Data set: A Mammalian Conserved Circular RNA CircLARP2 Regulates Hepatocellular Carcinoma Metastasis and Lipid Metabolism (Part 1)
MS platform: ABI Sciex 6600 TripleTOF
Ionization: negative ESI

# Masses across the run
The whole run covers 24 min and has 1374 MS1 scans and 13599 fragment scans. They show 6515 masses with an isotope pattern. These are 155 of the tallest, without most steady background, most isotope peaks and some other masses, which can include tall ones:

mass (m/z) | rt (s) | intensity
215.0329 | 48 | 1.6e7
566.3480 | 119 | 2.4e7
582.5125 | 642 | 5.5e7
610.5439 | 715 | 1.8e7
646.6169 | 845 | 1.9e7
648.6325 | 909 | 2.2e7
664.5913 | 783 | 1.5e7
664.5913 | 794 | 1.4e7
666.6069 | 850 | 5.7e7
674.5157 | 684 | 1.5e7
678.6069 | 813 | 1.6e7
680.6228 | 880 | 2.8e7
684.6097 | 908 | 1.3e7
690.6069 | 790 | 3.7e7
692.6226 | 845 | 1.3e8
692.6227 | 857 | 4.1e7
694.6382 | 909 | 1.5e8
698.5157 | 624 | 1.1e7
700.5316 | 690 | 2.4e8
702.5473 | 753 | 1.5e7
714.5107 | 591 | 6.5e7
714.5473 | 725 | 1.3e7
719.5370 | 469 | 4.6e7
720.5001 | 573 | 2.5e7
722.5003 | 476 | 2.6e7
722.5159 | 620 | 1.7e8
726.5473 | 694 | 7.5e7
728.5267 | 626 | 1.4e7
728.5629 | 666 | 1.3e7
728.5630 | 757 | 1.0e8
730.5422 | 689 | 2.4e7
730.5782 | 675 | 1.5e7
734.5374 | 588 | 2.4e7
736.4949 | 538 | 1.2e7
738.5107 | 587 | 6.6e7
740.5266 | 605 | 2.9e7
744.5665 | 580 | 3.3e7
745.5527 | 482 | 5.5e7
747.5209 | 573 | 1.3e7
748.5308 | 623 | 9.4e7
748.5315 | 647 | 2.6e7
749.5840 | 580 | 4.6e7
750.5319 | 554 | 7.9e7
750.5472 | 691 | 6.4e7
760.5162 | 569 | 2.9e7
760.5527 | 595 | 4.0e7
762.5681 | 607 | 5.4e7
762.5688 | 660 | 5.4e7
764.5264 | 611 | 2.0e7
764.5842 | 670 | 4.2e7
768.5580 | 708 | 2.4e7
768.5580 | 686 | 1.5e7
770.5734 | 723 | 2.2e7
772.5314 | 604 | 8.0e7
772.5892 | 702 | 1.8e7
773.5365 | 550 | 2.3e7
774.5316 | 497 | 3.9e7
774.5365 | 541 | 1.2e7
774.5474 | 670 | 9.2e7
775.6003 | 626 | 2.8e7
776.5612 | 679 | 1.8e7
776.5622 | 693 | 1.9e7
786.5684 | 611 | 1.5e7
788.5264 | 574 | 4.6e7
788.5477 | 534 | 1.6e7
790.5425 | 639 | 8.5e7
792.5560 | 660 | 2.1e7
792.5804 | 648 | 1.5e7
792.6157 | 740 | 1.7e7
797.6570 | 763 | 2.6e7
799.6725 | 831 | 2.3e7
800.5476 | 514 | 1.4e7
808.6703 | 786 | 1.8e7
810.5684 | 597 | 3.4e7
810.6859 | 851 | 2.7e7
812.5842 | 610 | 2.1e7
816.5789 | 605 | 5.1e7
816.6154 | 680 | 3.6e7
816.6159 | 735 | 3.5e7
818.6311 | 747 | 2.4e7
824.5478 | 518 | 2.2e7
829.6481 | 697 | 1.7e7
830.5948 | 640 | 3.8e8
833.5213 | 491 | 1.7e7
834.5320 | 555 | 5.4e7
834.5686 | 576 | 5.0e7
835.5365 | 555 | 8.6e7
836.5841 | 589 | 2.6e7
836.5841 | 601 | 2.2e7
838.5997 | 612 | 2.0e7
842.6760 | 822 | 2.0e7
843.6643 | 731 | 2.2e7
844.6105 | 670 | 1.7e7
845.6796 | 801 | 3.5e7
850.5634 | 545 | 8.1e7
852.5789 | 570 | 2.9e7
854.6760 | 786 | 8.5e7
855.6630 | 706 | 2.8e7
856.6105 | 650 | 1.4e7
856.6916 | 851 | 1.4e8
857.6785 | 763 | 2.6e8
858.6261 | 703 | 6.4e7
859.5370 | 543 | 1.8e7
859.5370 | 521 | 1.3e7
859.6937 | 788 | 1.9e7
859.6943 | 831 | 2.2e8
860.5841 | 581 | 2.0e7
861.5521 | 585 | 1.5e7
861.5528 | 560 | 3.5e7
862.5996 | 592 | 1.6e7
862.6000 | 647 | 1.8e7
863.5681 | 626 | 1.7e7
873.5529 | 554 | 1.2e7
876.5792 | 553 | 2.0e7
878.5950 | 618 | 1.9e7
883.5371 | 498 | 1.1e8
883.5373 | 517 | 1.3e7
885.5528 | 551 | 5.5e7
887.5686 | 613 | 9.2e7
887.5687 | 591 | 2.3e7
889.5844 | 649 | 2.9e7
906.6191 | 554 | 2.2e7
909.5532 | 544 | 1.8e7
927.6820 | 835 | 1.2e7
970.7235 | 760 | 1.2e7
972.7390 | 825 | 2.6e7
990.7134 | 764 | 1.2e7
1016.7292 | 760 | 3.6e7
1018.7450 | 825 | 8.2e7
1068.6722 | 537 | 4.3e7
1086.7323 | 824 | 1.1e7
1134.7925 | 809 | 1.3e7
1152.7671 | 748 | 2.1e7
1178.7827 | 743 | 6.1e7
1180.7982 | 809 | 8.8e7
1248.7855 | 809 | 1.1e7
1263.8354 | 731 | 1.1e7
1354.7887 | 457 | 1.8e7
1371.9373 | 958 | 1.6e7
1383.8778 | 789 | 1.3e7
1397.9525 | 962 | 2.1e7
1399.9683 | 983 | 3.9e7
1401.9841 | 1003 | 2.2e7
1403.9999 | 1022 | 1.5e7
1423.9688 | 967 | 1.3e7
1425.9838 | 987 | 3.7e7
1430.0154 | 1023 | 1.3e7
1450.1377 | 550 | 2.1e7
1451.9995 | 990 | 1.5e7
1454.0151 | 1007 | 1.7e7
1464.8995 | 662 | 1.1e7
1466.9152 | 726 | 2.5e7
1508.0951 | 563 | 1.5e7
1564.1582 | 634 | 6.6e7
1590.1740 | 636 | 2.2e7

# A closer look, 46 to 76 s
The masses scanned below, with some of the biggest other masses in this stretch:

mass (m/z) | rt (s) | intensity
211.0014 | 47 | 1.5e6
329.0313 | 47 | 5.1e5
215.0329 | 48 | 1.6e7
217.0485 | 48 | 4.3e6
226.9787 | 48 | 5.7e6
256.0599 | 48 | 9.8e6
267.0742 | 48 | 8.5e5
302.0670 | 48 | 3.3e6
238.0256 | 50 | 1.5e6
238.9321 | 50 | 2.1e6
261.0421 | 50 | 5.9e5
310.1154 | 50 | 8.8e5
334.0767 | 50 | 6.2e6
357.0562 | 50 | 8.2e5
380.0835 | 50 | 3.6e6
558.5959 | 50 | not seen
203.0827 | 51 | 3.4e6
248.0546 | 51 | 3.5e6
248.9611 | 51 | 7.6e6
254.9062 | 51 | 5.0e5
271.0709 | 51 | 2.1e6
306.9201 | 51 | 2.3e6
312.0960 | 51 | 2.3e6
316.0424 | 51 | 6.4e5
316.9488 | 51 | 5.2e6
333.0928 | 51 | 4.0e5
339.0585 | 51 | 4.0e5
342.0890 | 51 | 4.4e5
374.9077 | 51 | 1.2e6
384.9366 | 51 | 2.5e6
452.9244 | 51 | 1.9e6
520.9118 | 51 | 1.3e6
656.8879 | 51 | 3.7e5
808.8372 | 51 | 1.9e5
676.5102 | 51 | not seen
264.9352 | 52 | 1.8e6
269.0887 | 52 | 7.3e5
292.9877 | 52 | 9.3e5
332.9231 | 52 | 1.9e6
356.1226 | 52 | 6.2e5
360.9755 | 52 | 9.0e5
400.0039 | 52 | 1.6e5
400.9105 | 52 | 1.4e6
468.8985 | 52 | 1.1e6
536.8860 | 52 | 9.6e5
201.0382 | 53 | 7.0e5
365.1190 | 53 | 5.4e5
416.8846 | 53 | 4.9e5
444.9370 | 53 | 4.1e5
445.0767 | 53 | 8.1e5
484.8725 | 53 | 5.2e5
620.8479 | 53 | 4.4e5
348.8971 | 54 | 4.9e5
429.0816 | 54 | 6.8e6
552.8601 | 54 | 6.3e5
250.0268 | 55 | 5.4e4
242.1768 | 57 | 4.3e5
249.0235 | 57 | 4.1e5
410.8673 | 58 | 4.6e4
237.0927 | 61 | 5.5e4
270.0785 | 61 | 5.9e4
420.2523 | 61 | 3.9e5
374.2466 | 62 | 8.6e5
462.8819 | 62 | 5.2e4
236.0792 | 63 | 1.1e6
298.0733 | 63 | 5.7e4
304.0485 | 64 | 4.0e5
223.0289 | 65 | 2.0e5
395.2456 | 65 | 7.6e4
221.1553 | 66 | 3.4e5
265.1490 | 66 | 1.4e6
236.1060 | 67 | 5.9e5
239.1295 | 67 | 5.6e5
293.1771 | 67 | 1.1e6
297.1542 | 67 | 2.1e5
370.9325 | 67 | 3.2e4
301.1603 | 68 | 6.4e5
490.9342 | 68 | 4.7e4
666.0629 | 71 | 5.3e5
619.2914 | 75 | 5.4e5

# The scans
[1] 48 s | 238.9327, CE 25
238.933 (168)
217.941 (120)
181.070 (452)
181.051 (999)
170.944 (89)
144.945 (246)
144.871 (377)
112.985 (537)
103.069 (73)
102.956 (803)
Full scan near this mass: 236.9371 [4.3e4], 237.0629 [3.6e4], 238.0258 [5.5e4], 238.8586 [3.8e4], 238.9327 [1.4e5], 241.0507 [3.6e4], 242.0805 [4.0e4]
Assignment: Likely inorganic or metal-containing ion.

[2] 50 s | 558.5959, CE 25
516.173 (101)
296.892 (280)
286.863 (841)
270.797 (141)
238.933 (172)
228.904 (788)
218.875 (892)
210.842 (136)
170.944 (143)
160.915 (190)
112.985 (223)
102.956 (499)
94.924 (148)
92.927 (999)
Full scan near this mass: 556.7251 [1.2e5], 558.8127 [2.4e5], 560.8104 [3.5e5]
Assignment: Likely inorganic or metal-containing ion.

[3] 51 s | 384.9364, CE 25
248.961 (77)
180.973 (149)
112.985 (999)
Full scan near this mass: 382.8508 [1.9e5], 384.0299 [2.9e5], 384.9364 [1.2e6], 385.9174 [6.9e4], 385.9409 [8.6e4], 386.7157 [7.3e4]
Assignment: Probably not a sample metabolite as such: salt cluster ion, C6O6F9Na2-.

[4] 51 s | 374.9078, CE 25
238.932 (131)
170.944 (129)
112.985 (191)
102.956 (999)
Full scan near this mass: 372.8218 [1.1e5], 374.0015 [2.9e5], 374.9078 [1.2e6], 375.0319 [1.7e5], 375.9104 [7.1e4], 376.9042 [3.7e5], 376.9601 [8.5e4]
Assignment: Probably not a sample metabolite as such: salt cluster ion, C5H5O10ClNa5-.

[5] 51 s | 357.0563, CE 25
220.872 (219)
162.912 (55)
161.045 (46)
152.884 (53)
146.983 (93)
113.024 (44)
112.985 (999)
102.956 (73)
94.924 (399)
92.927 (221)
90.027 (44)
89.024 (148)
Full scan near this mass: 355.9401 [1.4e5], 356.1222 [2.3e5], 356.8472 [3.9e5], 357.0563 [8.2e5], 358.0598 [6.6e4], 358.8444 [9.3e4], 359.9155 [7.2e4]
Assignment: Likely inorganic or metal-containing ion.

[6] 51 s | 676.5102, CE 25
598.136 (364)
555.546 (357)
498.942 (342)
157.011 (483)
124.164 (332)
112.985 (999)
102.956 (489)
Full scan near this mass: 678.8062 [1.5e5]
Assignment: Likely inorganic or metal-containing ion.

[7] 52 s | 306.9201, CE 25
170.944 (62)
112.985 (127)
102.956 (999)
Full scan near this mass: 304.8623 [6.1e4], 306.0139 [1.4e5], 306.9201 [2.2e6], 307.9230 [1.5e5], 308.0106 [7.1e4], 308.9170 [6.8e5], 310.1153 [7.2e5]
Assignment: Likely inorganic or metal-containing ion.

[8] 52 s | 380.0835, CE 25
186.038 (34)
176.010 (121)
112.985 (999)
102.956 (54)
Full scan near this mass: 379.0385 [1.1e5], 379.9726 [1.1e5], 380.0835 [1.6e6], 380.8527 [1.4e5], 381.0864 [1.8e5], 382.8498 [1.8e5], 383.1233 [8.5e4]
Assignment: Tentative composition C12H15N5NaO8-. Another ion of the same compound would help confirm this.

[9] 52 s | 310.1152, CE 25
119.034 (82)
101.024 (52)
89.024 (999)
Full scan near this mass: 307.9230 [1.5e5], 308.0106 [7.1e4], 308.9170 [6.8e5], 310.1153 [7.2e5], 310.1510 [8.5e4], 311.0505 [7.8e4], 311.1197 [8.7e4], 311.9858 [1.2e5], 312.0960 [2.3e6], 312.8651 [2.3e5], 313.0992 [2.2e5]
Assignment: Tentative composition C11H20NO9-.

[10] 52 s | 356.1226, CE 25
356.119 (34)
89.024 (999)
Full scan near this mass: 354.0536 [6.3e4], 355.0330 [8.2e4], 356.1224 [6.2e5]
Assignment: Unassigned.

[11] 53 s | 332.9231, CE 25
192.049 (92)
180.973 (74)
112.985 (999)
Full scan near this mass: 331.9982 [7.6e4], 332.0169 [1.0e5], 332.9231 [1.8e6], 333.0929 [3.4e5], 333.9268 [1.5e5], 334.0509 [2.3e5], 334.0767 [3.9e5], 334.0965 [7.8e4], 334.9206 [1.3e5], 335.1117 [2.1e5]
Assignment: Likely inorganic or metal-containing ion.

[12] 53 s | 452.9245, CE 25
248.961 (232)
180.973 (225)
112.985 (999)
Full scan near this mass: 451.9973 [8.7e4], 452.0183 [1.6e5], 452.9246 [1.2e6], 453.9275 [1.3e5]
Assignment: Likely inorganic or metal-containing ion.

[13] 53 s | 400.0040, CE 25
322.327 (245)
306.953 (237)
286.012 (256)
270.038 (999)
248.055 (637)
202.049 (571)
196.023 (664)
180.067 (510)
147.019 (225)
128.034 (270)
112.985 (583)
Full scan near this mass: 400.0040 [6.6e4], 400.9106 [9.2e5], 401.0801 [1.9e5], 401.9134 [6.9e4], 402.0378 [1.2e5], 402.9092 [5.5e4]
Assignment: Not annotated.

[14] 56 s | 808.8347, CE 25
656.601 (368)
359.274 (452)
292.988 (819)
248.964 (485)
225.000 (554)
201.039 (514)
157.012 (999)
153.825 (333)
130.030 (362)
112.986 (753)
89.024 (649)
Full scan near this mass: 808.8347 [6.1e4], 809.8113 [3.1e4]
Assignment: Probably not a sample metabolite as such: salt cluster ion, C12H12O24Na10K-. A better scan would help confirm this.

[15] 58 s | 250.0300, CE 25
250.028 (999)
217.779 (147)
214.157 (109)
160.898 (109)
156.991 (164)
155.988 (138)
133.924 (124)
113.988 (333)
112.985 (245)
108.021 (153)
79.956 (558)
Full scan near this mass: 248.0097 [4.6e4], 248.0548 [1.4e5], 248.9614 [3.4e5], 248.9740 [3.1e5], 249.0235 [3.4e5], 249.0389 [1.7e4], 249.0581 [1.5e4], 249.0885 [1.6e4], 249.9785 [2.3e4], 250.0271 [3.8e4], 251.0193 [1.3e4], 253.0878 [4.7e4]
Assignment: Likely inorganic or metal-containing ion.

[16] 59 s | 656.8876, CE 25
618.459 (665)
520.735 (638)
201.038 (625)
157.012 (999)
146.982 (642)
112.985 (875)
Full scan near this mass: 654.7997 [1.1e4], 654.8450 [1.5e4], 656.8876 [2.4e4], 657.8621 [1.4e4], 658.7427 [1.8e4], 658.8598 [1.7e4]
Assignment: Likely inorganic or metal-containing ion. A better scan would help confirm this.

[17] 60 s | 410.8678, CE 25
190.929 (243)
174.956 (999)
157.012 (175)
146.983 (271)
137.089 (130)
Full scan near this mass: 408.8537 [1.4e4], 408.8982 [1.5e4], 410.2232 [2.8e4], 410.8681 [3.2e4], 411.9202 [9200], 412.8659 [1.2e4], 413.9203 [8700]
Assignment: Likely inorganic or metal-containing ion.

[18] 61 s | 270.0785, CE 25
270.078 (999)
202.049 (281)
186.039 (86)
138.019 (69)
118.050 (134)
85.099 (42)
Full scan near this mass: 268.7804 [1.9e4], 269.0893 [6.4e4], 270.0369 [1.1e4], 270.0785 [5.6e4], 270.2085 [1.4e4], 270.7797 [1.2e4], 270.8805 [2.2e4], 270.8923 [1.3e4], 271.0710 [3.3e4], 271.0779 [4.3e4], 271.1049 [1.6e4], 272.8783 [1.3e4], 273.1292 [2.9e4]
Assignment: Tentative composition C15H12NO4-. A better scan would help confirm this.

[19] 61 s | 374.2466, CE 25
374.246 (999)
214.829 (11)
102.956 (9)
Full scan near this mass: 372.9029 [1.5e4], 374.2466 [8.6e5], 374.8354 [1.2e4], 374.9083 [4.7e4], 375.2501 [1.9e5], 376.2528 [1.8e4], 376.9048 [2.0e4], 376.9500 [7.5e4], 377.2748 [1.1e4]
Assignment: Tentative composition C21H32N3O3-. Another ion of the same compound would help confirm this.

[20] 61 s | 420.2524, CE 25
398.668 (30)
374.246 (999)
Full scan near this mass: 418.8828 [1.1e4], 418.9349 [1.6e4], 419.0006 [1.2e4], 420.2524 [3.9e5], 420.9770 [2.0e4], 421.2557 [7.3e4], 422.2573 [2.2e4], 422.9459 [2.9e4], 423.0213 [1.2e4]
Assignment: Tentative composition C22H34N3O5-. A better scan would help confirm this.
Peaks:
  374.246 C21H32N3O3- (loss of CH2O2)

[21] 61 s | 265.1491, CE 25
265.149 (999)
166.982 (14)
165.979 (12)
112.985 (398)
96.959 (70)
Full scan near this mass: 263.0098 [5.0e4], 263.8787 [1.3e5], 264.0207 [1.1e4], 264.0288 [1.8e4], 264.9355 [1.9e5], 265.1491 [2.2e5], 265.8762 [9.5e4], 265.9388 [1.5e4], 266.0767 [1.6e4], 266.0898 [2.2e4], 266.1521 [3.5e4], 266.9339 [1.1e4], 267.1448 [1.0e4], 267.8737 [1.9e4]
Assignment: Tentative composition C12H25O4S-. A better scan would help confirm this.

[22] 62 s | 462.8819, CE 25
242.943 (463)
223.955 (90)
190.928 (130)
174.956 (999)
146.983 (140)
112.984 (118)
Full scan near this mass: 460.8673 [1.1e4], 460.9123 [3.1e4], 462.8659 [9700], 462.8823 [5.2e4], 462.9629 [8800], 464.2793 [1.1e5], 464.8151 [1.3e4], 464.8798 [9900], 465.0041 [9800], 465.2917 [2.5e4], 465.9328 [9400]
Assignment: Likely inorganic or metal-containing ion.

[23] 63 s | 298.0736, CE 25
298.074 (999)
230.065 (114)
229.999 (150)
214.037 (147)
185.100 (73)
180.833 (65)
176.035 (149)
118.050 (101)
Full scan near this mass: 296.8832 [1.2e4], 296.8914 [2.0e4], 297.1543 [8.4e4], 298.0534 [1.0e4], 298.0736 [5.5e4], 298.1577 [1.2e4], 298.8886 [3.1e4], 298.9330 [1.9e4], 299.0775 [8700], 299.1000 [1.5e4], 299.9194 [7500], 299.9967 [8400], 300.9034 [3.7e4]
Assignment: Tentative composition C16H12NO5-. A better scan would help confirm this.

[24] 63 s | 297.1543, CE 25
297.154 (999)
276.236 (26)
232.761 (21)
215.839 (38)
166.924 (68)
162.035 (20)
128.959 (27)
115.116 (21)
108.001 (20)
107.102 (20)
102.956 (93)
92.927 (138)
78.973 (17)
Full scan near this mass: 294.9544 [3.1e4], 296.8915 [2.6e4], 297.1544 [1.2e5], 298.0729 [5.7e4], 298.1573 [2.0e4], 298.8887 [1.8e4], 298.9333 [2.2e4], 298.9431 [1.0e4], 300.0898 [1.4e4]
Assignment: Likely inorganic or metal-containing ion. A better scan would help confirm this.

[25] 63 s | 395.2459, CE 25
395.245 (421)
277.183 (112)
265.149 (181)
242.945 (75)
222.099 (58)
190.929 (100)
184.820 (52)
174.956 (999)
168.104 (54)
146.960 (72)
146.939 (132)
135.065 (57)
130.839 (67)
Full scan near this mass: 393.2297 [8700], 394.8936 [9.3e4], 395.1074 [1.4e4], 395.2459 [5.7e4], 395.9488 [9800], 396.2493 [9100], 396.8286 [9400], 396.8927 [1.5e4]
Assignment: Tentative composition C22H35O6-. Some main peaks are unassigned, so the spectrum may be mixed. The spectrum may be mixed.

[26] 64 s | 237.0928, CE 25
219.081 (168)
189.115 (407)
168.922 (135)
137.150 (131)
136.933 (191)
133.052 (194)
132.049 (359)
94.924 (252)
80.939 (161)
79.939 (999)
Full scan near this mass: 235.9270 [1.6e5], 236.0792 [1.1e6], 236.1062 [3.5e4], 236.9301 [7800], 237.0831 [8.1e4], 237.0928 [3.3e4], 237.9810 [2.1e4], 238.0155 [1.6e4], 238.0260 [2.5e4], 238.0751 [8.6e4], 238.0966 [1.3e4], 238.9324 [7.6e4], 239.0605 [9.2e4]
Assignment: Unassigned. The spectrum may be mixed.

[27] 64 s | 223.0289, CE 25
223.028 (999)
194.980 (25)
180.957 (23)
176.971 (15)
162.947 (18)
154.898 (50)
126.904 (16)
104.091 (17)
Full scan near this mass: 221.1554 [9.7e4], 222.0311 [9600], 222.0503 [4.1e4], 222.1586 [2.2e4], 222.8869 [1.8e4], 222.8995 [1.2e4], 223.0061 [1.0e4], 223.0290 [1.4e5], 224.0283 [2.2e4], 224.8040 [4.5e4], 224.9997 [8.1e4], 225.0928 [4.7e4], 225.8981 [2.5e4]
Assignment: Likely inorganic or metal-containing ion.

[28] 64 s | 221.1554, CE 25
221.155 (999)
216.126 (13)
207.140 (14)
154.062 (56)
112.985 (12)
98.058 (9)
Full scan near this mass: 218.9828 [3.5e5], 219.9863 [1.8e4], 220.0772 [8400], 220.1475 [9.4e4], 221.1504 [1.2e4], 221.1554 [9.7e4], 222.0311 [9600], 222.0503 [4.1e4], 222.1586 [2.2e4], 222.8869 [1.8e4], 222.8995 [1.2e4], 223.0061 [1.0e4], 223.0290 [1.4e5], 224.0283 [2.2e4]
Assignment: Tentative composition C14H21O2-. A better scan would help confirm this.

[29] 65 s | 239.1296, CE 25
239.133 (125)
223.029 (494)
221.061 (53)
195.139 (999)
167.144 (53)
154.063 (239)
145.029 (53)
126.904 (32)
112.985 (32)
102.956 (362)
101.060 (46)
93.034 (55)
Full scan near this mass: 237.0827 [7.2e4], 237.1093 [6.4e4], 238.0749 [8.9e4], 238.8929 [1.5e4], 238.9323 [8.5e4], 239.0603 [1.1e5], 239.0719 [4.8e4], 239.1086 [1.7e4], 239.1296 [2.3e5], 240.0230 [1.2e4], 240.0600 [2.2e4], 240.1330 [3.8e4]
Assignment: Tentative composition C13H19O4-. This spectrum alone may not be enough to confirm it. The spectrum may be mixed.

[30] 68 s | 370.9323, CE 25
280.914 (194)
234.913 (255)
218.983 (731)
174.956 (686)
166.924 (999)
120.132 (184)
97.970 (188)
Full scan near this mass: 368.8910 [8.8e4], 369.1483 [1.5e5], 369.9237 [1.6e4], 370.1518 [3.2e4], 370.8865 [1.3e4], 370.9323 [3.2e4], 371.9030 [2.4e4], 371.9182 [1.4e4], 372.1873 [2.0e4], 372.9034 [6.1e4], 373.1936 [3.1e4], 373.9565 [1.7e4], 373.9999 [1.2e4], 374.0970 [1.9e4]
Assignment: Likely inorganic or metal-containing ion.

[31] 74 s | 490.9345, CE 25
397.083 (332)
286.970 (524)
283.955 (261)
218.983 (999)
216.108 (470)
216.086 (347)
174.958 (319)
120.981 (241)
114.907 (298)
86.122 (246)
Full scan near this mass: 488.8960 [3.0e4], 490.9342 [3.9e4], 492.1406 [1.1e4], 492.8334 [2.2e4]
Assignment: Likely inorganic or metal-containing ion.

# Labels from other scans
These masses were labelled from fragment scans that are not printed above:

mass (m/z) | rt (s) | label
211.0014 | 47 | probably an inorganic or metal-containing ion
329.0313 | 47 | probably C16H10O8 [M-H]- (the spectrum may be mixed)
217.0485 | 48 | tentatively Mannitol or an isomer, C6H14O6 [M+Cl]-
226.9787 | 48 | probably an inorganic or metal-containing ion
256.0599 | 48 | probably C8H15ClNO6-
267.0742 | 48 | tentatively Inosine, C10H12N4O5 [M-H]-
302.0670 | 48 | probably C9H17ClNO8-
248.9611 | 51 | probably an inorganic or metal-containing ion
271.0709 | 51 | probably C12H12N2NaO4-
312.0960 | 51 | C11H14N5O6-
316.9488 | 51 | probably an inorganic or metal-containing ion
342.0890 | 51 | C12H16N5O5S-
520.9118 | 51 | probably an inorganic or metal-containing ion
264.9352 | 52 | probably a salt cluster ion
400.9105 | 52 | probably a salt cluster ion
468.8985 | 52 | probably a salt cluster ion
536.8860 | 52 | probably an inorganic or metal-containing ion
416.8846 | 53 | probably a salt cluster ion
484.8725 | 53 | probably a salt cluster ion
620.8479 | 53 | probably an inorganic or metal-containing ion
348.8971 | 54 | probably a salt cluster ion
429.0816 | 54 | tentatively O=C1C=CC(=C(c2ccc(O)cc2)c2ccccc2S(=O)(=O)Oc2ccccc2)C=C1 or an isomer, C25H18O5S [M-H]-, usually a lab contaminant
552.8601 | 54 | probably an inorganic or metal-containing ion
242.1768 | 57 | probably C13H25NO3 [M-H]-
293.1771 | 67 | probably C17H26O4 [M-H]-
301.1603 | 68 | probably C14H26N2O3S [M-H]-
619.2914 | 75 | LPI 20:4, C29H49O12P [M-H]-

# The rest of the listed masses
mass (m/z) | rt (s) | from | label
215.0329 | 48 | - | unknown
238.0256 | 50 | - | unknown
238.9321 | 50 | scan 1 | probably an inorganic or metal-containing ion
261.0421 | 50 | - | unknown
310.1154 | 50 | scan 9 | tentatively C11H20NO9-
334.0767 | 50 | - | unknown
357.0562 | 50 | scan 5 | probably an inorganic or metal-containing ion
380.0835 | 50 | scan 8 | tentatively C12H15N5NaO8-
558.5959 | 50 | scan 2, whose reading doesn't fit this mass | unknown
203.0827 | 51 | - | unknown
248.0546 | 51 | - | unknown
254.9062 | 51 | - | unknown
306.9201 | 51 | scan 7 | probably an inorganic or metal-containing ion
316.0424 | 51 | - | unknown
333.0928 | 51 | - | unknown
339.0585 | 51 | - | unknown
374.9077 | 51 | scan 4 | probably a salt cluster ion
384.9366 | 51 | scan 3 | probably a salt cluster ion
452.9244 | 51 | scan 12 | probably an inorganic or metal-containing ion
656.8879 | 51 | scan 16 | probably an inorganic or metal-containing ion
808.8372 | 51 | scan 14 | probably a salt cluster ion
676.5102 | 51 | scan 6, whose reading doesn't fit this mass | unknown
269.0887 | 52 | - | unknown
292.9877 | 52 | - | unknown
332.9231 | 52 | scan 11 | probably an inorganic or metal-containing ion
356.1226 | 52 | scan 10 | unknown
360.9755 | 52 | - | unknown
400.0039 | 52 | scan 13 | unknown
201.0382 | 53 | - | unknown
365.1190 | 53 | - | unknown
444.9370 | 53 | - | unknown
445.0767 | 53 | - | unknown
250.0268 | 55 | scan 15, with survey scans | probably an isotope peak of 249.0235
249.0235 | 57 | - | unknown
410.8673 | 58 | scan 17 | probably an inorganic or metal-containing ion
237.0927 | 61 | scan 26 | unknown
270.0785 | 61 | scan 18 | tentatively C15H12NO4-
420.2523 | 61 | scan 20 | tentatively C22H34N3O5-
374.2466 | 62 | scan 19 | tentatively C21H32N3O3-
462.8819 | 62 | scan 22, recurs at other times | probably an inorganic or metal-containing ion (perhaps background, or a peak's tail)
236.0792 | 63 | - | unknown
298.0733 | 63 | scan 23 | tentatively C16H12NO5-
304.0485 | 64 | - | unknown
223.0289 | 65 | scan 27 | probably an inorganic or metal-containing ion
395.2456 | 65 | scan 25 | tentatively C22H35O6- (the spectrum may be mixed)
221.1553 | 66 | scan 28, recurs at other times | tentatively C14H21O2- (perhaps background, or a peak's tail)
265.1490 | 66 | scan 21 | tentatively C12H25O4S-
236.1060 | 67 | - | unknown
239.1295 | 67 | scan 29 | tentatively C13H19O4- (the spectrum may be mixed)
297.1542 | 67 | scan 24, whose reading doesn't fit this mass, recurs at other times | unknown (perhaps background, or a peak's tail)
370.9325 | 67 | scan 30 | probably an inorganic or metal-containing ion
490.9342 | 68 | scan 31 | probably an inorganic or metal-containing ion
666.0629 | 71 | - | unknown